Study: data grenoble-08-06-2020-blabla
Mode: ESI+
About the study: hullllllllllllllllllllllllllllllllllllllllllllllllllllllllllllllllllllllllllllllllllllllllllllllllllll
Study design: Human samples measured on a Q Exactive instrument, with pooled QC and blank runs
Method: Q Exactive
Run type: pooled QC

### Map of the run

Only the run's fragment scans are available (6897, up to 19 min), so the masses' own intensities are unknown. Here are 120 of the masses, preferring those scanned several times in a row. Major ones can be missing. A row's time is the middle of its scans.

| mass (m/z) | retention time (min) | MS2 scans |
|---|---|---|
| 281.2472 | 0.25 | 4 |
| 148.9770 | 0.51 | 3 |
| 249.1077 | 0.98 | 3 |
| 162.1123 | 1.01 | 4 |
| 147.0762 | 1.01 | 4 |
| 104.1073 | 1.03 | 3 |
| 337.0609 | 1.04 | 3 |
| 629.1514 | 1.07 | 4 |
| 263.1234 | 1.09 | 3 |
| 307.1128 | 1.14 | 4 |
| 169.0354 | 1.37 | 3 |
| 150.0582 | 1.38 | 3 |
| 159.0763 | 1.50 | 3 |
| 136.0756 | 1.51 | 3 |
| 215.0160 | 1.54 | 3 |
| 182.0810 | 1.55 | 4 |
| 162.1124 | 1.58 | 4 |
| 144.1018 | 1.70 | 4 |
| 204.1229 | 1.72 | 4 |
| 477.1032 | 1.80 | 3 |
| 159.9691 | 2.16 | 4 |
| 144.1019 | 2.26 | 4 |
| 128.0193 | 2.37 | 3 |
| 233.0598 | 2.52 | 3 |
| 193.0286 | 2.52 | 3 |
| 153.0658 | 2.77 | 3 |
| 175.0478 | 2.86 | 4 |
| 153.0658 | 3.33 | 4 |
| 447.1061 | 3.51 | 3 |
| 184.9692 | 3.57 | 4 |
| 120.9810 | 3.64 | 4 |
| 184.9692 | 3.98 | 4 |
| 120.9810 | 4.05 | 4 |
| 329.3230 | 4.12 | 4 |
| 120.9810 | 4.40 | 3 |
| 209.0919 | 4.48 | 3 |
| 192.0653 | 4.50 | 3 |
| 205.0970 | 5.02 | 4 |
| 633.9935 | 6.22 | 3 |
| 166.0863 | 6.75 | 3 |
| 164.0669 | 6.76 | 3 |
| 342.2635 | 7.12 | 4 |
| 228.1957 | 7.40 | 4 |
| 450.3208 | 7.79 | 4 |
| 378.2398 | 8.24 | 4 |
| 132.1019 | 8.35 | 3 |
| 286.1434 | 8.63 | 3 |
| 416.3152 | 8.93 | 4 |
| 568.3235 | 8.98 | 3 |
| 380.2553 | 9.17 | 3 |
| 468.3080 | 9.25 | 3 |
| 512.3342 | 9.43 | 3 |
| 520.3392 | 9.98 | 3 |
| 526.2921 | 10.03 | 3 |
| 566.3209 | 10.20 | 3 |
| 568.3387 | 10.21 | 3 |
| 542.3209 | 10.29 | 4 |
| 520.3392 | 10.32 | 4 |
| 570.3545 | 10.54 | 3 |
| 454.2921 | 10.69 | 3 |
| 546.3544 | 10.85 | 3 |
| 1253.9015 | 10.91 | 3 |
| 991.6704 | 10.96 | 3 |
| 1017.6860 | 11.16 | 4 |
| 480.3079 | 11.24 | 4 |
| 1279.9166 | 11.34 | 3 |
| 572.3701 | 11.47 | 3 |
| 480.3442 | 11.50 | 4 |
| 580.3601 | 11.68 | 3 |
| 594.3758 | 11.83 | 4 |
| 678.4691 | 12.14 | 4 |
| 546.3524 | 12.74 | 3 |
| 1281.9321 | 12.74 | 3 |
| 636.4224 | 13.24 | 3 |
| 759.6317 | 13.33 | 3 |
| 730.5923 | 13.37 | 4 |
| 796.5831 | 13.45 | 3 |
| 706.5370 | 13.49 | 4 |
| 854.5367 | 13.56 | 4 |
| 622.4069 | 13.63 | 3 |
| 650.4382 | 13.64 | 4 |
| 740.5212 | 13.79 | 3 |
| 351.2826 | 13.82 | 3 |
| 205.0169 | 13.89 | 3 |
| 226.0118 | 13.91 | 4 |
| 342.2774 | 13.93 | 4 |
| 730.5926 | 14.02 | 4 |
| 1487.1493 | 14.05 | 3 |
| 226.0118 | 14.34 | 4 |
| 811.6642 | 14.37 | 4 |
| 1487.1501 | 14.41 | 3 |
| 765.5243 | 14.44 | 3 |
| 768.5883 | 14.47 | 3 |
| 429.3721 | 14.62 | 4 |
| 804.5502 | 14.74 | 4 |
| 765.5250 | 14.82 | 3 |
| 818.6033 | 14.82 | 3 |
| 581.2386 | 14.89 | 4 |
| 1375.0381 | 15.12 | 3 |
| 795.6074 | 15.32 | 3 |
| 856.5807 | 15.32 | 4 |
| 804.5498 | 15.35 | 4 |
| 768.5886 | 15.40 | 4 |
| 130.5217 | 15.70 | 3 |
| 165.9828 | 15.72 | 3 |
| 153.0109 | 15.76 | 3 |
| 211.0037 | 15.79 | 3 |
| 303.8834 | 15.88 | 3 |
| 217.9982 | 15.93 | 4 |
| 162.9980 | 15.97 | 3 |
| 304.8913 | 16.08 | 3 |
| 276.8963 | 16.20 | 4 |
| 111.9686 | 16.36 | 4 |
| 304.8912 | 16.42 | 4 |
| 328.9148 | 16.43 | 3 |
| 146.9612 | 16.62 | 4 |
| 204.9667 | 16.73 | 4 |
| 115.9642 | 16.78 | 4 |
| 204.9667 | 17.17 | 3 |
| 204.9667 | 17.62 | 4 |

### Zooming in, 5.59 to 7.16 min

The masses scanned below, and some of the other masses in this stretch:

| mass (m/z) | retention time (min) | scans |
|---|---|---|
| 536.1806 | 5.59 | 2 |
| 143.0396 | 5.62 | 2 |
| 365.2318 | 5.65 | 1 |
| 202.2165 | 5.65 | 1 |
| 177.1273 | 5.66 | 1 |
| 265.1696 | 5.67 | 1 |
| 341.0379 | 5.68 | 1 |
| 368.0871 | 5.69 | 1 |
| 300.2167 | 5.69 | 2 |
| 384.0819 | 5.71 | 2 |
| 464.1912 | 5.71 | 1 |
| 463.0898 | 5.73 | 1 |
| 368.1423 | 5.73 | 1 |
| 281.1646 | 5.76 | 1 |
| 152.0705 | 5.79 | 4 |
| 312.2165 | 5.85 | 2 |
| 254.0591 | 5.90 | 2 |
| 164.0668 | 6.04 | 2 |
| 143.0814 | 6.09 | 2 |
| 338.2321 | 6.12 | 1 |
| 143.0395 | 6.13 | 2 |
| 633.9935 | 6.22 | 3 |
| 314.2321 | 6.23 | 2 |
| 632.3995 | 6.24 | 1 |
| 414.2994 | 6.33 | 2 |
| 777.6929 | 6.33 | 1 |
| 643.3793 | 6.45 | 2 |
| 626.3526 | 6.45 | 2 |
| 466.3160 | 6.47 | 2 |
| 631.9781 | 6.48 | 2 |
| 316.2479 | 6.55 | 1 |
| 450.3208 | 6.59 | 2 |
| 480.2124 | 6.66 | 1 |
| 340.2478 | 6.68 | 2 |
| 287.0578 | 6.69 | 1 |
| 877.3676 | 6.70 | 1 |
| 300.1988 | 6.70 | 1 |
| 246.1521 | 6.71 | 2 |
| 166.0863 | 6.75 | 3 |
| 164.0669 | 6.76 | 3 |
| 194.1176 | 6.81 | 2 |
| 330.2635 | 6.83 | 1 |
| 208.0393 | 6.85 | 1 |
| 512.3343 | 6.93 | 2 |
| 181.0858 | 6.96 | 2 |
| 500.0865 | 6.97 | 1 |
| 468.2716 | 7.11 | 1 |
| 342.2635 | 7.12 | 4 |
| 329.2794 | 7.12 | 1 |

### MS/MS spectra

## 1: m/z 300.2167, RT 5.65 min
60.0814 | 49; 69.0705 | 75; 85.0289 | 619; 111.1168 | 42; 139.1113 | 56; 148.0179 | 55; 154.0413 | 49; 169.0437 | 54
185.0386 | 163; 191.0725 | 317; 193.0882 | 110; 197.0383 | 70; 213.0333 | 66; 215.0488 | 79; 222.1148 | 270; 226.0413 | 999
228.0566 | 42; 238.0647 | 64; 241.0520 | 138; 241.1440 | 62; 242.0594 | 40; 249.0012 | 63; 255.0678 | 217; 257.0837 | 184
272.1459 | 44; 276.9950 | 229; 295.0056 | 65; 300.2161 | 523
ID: Fragments are those of a acylcarnitine. Mass fits CAR 9:1, C16H29NO4, as [M+H]+. Double-bond position and branching are not determined.
Peak formulas, by exact mass: 60.0814 C3H10N+; 69.0705 C5H9+; 85.0289 C4H5O2+; 111.1168 C8H15+; 139.1113 C9H15O+; 241.1440 C13H21O4+; 300.2161 precursor

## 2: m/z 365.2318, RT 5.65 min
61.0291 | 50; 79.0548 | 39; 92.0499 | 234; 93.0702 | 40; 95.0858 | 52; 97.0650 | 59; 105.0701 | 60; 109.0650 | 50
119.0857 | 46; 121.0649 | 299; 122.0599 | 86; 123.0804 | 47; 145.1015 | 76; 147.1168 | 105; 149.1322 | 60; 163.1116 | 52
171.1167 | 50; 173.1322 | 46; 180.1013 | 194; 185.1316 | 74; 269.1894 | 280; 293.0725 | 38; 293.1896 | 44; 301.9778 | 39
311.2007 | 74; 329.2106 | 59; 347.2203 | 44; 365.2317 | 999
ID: Likely formula C21H32O5 ([M+H]+, ion C21H33O5+). Estimated probability 0.95.
Peak formulas, by exact mass: 61.0291 C2H5O2+; 79.0548 C6H7+; 93.0702 C7H9+; 95.0858 C7H11+; 97.0650 C6H9O+; 105.0701 C8H9+; 109.0650 C7H9O+; 119.0857 C9H11+; 121.0649 C8H9O+; 123.0804 C8H11O+; 145.1015 C11H13+; 147.1168 C11H15+; 149.1322 C11H17+; 163.1116 C11H15O+; 171.1167 C13H15+; 173.1322 C13H17+; 311.2007 C21H27O2+; 365.2317 precursor
Chance of each structure for C21H32O5 [M+H]+: 20alpha-Dihydrocortisol, CC12CCC(=O)C=C1CCC1C2C(O)CC2(C)C1CCC2(O)C(O)CO: 0.48; CC12C(=CC(=O)CC1O)CCC1C2CCC2(C)C1CCC2(O)C(O)CO: 0.07; something else: 0.45

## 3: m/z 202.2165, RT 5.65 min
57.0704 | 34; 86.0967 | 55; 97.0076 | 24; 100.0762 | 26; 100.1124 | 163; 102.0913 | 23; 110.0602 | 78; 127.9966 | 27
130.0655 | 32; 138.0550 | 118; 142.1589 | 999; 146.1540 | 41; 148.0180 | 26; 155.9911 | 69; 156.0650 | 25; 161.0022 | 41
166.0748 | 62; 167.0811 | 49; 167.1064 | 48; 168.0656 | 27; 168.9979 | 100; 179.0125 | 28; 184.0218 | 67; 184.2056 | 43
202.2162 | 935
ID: Likely formula C12H27NO ([M+H]+, ion C12H28NO+). Estimated probability 0.94.
Peak formulas, by exact mass: 86.0967 C5H12N+; 100.1124 C6H14N+; 142.1589 C9H20N+; 146.1540 C8H20NO+; 184.2056 C12H26N+; 202.2162 precursor

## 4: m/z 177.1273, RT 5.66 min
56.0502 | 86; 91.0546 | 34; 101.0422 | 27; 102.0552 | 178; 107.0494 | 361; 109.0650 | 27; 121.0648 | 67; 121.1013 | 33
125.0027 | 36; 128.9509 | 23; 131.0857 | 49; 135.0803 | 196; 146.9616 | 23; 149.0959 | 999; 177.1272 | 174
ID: The ion is C12H17O+. Estimated probability 1.00.
Peak formulas, by exact mass: 107.0494 C7H7O+; 121.0648 C8H9O+; 131.0857 C10H11+; 135.0803 C9H11O+; 149.0959 C10H13O+; 177.1272 precursor

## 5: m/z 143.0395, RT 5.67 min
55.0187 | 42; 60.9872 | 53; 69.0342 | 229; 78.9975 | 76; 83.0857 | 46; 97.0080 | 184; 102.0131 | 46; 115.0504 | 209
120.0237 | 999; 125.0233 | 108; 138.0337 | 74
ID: No formula scored well. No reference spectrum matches.

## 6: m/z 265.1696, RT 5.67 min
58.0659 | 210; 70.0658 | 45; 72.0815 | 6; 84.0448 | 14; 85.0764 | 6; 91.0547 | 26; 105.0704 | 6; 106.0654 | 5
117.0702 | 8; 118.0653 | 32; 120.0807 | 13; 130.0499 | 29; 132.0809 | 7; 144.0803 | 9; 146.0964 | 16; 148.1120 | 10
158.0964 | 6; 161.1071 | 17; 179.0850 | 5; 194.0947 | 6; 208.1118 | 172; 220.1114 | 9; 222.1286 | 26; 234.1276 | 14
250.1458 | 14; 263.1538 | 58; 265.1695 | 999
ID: Likely formula C18H20N2 ([M+H]+, ion C18H21N2+). Estimated probability 0.94. Class: Benzazepines.
Peak formulas, by exact mass: 58.0659 C3H8N+; 70.0658 C4H8N+; 91.0547 C7H7+; 117.0702 C9H9+; 118.0653 C8H8N+; 120.0807 C8H10N+; 144.0803 C10H10N+; 146.0964 C10H12N+; 148.1120 C10H14N+; 161.1071 C10H13N2+; 208.1118 C15H14N+; 222.1286 C16H16N+; 234.1276 C17H16N+; 265.1695 precursor
Chance of each structure for C18H20N2 [M+H]+: [CH2-][NH+]1CCN2c3ccccc3Cc3ccccc3C2C1 (in silico): 0.18; something else: 0.82

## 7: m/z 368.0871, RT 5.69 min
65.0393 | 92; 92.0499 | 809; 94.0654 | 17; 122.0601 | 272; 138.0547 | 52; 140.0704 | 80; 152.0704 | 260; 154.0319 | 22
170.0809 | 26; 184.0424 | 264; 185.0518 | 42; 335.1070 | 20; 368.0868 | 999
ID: [M+H]+, C16H15F2N3O3S, COc1ccnc(CSc2nc3cc(OC(F)F)ccc3[nH]2)c1OC, Pantoprazole sulfide [level 2] No standard was run, so an isomer is possible.
Peak formulas, by exact mass: 94.0654 C6H8N+; 122.0601 C7H8NO+; 138.0547 C7H8NO2+ (piece *c1nccc(OC)c1OC); 152.0704 C8H10NO2+ (piece *Cc1nccc(OC)c1OC); 184.0424 C8H10NO2S+ (piece *SCc1nccc(OC)c1OC); 368.0868 precursor

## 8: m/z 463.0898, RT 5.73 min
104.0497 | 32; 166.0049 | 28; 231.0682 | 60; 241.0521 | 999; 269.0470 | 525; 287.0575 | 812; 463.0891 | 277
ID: Oxazepam glucuronide, O=C1Nc2ccc(Cl)cc2C(c2ccccc2)=NC1OC1OC(C(=O)O)C(O)C(O)C1O or a close isomer (C21H19ClN2O8, [M+H]+). Estimated probability 0.94.
Peak formulas, by exact mass: 231.0682 C13H12ClN2+; 463.0891 precursor

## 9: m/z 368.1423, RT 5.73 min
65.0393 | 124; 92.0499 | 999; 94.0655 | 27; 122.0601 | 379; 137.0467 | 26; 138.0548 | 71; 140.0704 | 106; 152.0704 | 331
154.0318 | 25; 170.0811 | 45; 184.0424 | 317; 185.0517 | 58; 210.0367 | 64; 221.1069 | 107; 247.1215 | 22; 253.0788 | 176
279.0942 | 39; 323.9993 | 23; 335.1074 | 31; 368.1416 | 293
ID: [M+H]+ of C20H21N3O2S; a weak lead is O=C(O)CCN1CCN(C2=Nc3ccccc3Sc3ccccc32)CC1 or something close to it. A better scan would help confirm this. Estimated probability 0.51.
Peak formulas, by exact mass: 65.0393 C5H5+; 92.0499 C6H6N+; 122.0601 C7H8NO+; 138.0548 C7H8NO2+; 140.0704 C7H10NO2+; 152.0704 C8H10NO2+; 184.0424 C8H10NO2S+; 210.0367 C13H8NS+; 221.1069 C15H13N2+; 368.1416 precursor
Chance of each structure for C20H21N3O2S [M+H]+: O=C(O)CCN1CCN(C2=Nc3ccccc3Sc3ccccc32)CC1: 0.29; COC(=O)CN1CCN(C2=Nc3ccccc3Sc3ccccc32)CC1 (in silico): 0.11; something else: 0.60

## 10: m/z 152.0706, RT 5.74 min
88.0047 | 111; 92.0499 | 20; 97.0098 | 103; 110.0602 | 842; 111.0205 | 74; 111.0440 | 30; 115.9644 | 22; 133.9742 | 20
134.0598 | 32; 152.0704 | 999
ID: Acetaminophen, CC(=O)Nc1ccc(O)cc1; C8H9NO2, [M+H]+. No standard was run. Estimated probability 0.95.
Peak formulas, by exact mass: 110.0602 C6H8NO+; 152.0704 precursor
Chance of each structure for C8H9NO2 [M+H]+: Acetaminophen, CC(=O)Nc1ccc(O)cc1: 0.95; something else: 0.05

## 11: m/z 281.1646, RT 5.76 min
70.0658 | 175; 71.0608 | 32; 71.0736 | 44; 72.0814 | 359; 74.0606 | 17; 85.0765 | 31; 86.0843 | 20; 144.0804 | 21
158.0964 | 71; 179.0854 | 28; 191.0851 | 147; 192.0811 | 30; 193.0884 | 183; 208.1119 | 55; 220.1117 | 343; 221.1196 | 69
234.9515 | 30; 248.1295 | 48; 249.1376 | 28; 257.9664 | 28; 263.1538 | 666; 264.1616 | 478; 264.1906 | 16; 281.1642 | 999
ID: Tentatively Mianserin-N-Oxide, C[N+]1([O-])CCN2c3ccccc3Cc3ccccc3C2C1 (C18H20N2O, [M+H]+). Estimated probability 0.57.
Peak formulas, by exact mass: 70.0658 C4H8N+; 71.0608 C3H7N2+; 72.0814 C4H10N+; 85.0765 C4H9N2+; 158.0964 C11H12N+; 179.0854 C14H11+; 191.0851 C15H11+; 192.0811 C14H10N+; 193.0884 C14H11N+•; 208.1119 C15H14N+; 220.1117 C16H14N+; 221.1196 C16H15N+•; 281.1642 precursor
Chance of each structure for C18H20N2O [M+H]+: Mianserin-N-Oxide, C[N+]1([O-])CCN2c3ccccc3Cc3ccccc3C2C1: 0.57; CC1C[N+]2([O-])c3ccccc3Cc3ccccc3C2CN1 (in silico): 0.05; CC1N(C)CC2c3ccccc3Cc3ccccc3[N+]21[O-] (in silico): 0.04; something else: 0.34

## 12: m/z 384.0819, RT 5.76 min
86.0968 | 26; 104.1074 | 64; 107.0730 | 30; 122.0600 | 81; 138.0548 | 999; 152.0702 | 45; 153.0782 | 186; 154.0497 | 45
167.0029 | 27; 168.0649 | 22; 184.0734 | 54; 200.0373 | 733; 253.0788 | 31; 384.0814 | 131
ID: Neutral formula C16H15F2N3O4S ([M+H]+); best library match Pantoprazole, SMILES COc1ccnc(CS(=O)c2nc3ccc(OC(F)F)cc3[nH]2)c1OC.
Peak formulas, by exact mass: 122.0600 C7H8NO+; 138.0548 C7H8NO2+ (piece *c1nccc(OC)c1OC); 152.0702 C8H10NO2+ (piece *Cc1nccc(OC)c1OC); 153.0782 C8H11NO2+•; 384.0814 precursor

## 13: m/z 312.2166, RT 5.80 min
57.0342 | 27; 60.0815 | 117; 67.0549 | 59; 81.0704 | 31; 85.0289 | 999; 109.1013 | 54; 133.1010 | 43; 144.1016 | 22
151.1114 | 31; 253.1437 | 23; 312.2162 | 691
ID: [M+H]+ of CAR 10:2, C17H29NO4 (rule-based lipid annotation). Double-bond position and branching are not determined.
Peak formulas, by exact mass: 60.0815 C3H10N+; 67.0549 C5H7+; 85.0289 C4H5O2+; 109.1013 C8H13+; 133.1010 C10H13+; 312.2162 precursor

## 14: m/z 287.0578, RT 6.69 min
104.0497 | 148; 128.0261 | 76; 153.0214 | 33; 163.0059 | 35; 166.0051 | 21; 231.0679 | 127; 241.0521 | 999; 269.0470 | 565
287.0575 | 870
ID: The ion is C15H12ClN2O2+.

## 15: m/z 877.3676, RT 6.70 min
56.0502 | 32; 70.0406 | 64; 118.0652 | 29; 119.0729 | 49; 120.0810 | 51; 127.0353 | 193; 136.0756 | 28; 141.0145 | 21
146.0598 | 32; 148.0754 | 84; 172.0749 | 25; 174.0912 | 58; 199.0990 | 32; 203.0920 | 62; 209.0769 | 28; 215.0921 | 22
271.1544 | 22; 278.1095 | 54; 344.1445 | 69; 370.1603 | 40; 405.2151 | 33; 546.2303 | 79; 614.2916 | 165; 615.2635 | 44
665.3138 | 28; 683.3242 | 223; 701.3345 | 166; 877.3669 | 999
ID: [M+H]+ of C43H50F2N8O10; a weak lead is CCC(C(C)OC1OC(C(=O)O)C(O)C(O)C1O)n1ncn(-c2ccc(N3CCN(c4ccc(OCC5COC(Cn6cncn6)(c6ccc(F)cc6F)C5)cc4)CC3)cc2)c1=O or something close to it. Estimated probability 0.50.
Peak formulas, by exact mass: 56.0502 C3H6N+; 118.0652 C8H8N+; 120.0810 C8H10N+; 136.0756 C8H10NO+; 203.0920 C9H15O5+; 271.1544 C14H23O5+; 877.3669 precursor

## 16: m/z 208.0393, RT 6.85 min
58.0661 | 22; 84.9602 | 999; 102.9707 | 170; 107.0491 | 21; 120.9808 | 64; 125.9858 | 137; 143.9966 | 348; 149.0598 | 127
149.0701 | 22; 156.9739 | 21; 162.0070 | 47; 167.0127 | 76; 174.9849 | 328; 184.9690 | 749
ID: Likely inorganic or metal-containing ion. Estimated probability 0.80.

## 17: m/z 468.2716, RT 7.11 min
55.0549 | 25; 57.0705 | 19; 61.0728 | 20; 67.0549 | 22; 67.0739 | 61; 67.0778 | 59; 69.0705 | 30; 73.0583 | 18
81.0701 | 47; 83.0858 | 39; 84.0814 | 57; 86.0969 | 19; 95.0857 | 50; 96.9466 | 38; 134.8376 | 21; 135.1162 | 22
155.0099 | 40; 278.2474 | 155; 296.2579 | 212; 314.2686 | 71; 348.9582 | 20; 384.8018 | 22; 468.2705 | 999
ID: Low-mass fragments fit 95.0857 C7H11+, 86.0969 C5H12N+, 84.0814 C5H10N+, 83.0858 C6H11+, 81.0701 C6H9+, 69.0705 C5H9+. No formula scored well. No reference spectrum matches.

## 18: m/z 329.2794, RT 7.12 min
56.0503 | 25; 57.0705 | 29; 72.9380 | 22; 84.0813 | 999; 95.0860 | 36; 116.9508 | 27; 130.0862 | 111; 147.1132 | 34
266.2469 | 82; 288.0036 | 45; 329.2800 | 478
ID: [M+H]+ of C18H36N2O3; a weak lead is Lauroyl Lysine, CCCCCCCCCCCC(=O)NCCCCC(N)C(=O)O or something close to it. Estimated probability 0.64.
Peak formulas, by exact mass: 84.0813 C5H10N+; 130.0862 C6H12NO2+; 329.2800 precursor

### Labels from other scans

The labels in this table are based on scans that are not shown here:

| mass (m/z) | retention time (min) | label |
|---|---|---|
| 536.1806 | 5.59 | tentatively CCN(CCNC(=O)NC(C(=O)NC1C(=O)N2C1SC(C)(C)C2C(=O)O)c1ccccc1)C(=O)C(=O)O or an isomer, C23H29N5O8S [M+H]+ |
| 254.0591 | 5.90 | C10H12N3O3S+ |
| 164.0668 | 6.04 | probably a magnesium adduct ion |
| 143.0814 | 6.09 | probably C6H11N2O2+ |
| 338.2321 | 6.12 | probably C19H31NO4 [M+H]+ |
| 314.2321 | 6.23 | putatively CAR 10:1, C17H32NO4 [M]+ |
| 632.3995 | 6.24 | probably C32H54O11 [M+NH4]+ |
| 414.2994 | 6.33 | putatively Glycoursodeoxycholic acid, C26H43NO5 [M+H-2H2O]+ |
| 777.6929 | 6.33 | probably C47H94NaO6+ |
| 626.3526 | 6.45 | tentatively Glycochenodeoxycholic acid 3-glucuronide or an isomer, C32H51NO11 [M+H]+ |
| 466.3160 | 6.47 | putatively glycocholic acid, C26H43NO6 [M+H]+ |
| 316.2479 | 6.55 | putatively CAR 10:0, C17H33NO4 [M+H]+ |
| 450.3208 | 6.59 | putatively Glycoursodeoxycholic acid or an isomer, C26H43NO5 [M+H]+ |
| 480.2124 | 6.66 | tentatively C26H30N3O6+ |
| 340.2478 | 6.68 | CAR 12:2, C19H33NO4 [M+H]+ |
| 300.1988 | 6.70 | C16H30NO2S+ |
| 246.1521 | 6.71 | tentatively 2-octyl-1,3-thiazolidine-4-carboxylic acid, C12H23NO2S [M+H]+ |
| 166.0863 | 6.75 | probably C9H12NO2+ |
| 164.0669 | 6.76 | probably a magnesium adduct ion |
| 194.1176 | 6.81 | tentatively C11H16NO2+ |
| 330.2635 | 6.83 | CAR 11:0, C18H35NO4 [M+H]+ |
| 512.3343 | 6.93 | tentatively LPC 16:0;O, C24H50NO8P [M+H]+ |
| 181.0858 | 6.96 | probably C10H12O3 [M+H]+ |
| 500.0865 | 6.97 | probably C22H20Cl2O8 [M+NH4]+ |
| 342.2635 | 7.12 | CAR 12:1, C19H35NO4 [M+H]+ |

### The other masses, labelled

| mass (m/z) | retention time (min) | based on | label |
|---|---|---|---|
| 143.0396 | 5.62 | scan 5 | unknown |
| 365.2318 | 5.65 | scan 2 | probably C21H32O5 [M+H]+ |
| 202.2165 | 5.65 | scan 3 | probably C12H27NO [M+H]+ |
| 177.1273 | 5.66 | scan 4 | C12H17O+ |
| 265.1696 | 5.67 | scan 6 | probably C18H20N2 [M+H]+ |
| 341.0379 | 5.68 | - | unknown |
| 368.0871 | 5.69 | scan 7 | putatively Pantoprazole sulfide, C16H15F2N3O3S [M+H]+ |
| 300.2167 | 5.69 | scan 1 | CAR 9:1, C16H29NO4 [M+H]+ |
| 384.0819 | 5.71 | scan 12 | putatively Pantoprazole, C16H15F2N3O4S [M+H]+ |
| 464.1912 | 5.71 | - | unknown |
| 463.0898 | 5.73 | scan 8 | Oxazepam glucuronide or an isomer, C21H19ClN2O8 [M+H]+ |
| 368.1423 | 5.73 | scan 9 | tentatively O=C(O)CCN1CCN(C2=Nc3ccccc3Sc3ccccc32)CC1 or an isomer, C20H21N3O2S [M+H]+ |
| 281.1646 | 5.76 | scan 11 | tentatively Mianserin-N-Oxide, C18H20N2O [M+H]+ |
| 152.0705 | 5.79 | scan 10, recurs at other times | Acetaminophen, C8H9NO2 [M+H]+ (perhaps background, or a peak's tail) |
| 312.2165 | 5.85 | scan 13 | CAR 10:2, C17H29NO4 [M+H]+ |
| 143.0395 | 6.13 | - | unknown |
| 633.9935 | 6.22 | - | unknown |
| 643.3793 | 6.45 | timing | probably [M+NH4]+ of the molecule that gives 626.3526 (tentatively Glycochenodeoxycholic acid 3-glucuronide or an isomer) |
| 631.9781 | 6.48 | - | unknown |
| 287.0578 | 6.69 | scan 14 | probably C15H12ClN2O2+ |
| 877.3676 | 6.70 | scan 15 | tentatively CCC(C(C)OC1OC(C(=O)O)C(O)C(O)C1O)n1ncn(-c2ccc(N3CCN(c4ccc(OCC5COC(Cn6cncn6)(c6ccc(F)cc6F)C5)cc4)CC3)cc2)c1=O or an isomer, C43H50F2N8O10 [M+H]+ |
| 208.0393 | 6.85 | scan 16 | probably an inorganic or metal-containing ion |
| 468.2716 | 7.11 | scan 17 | unknown |
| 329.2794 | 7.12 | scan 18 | tentatively Lauroyl Lysine or an isomer, C18H36N2O3 [M+H]+ |

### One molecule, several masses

- At 6.45 min, 2 masses probably come from one molecule, tentatively Glycochenodeoxycholic acid 3-glucuronide or an isomer (C32H51NO11): 626.3526 [M+H]+ and 643.3793 [M+NH4]+.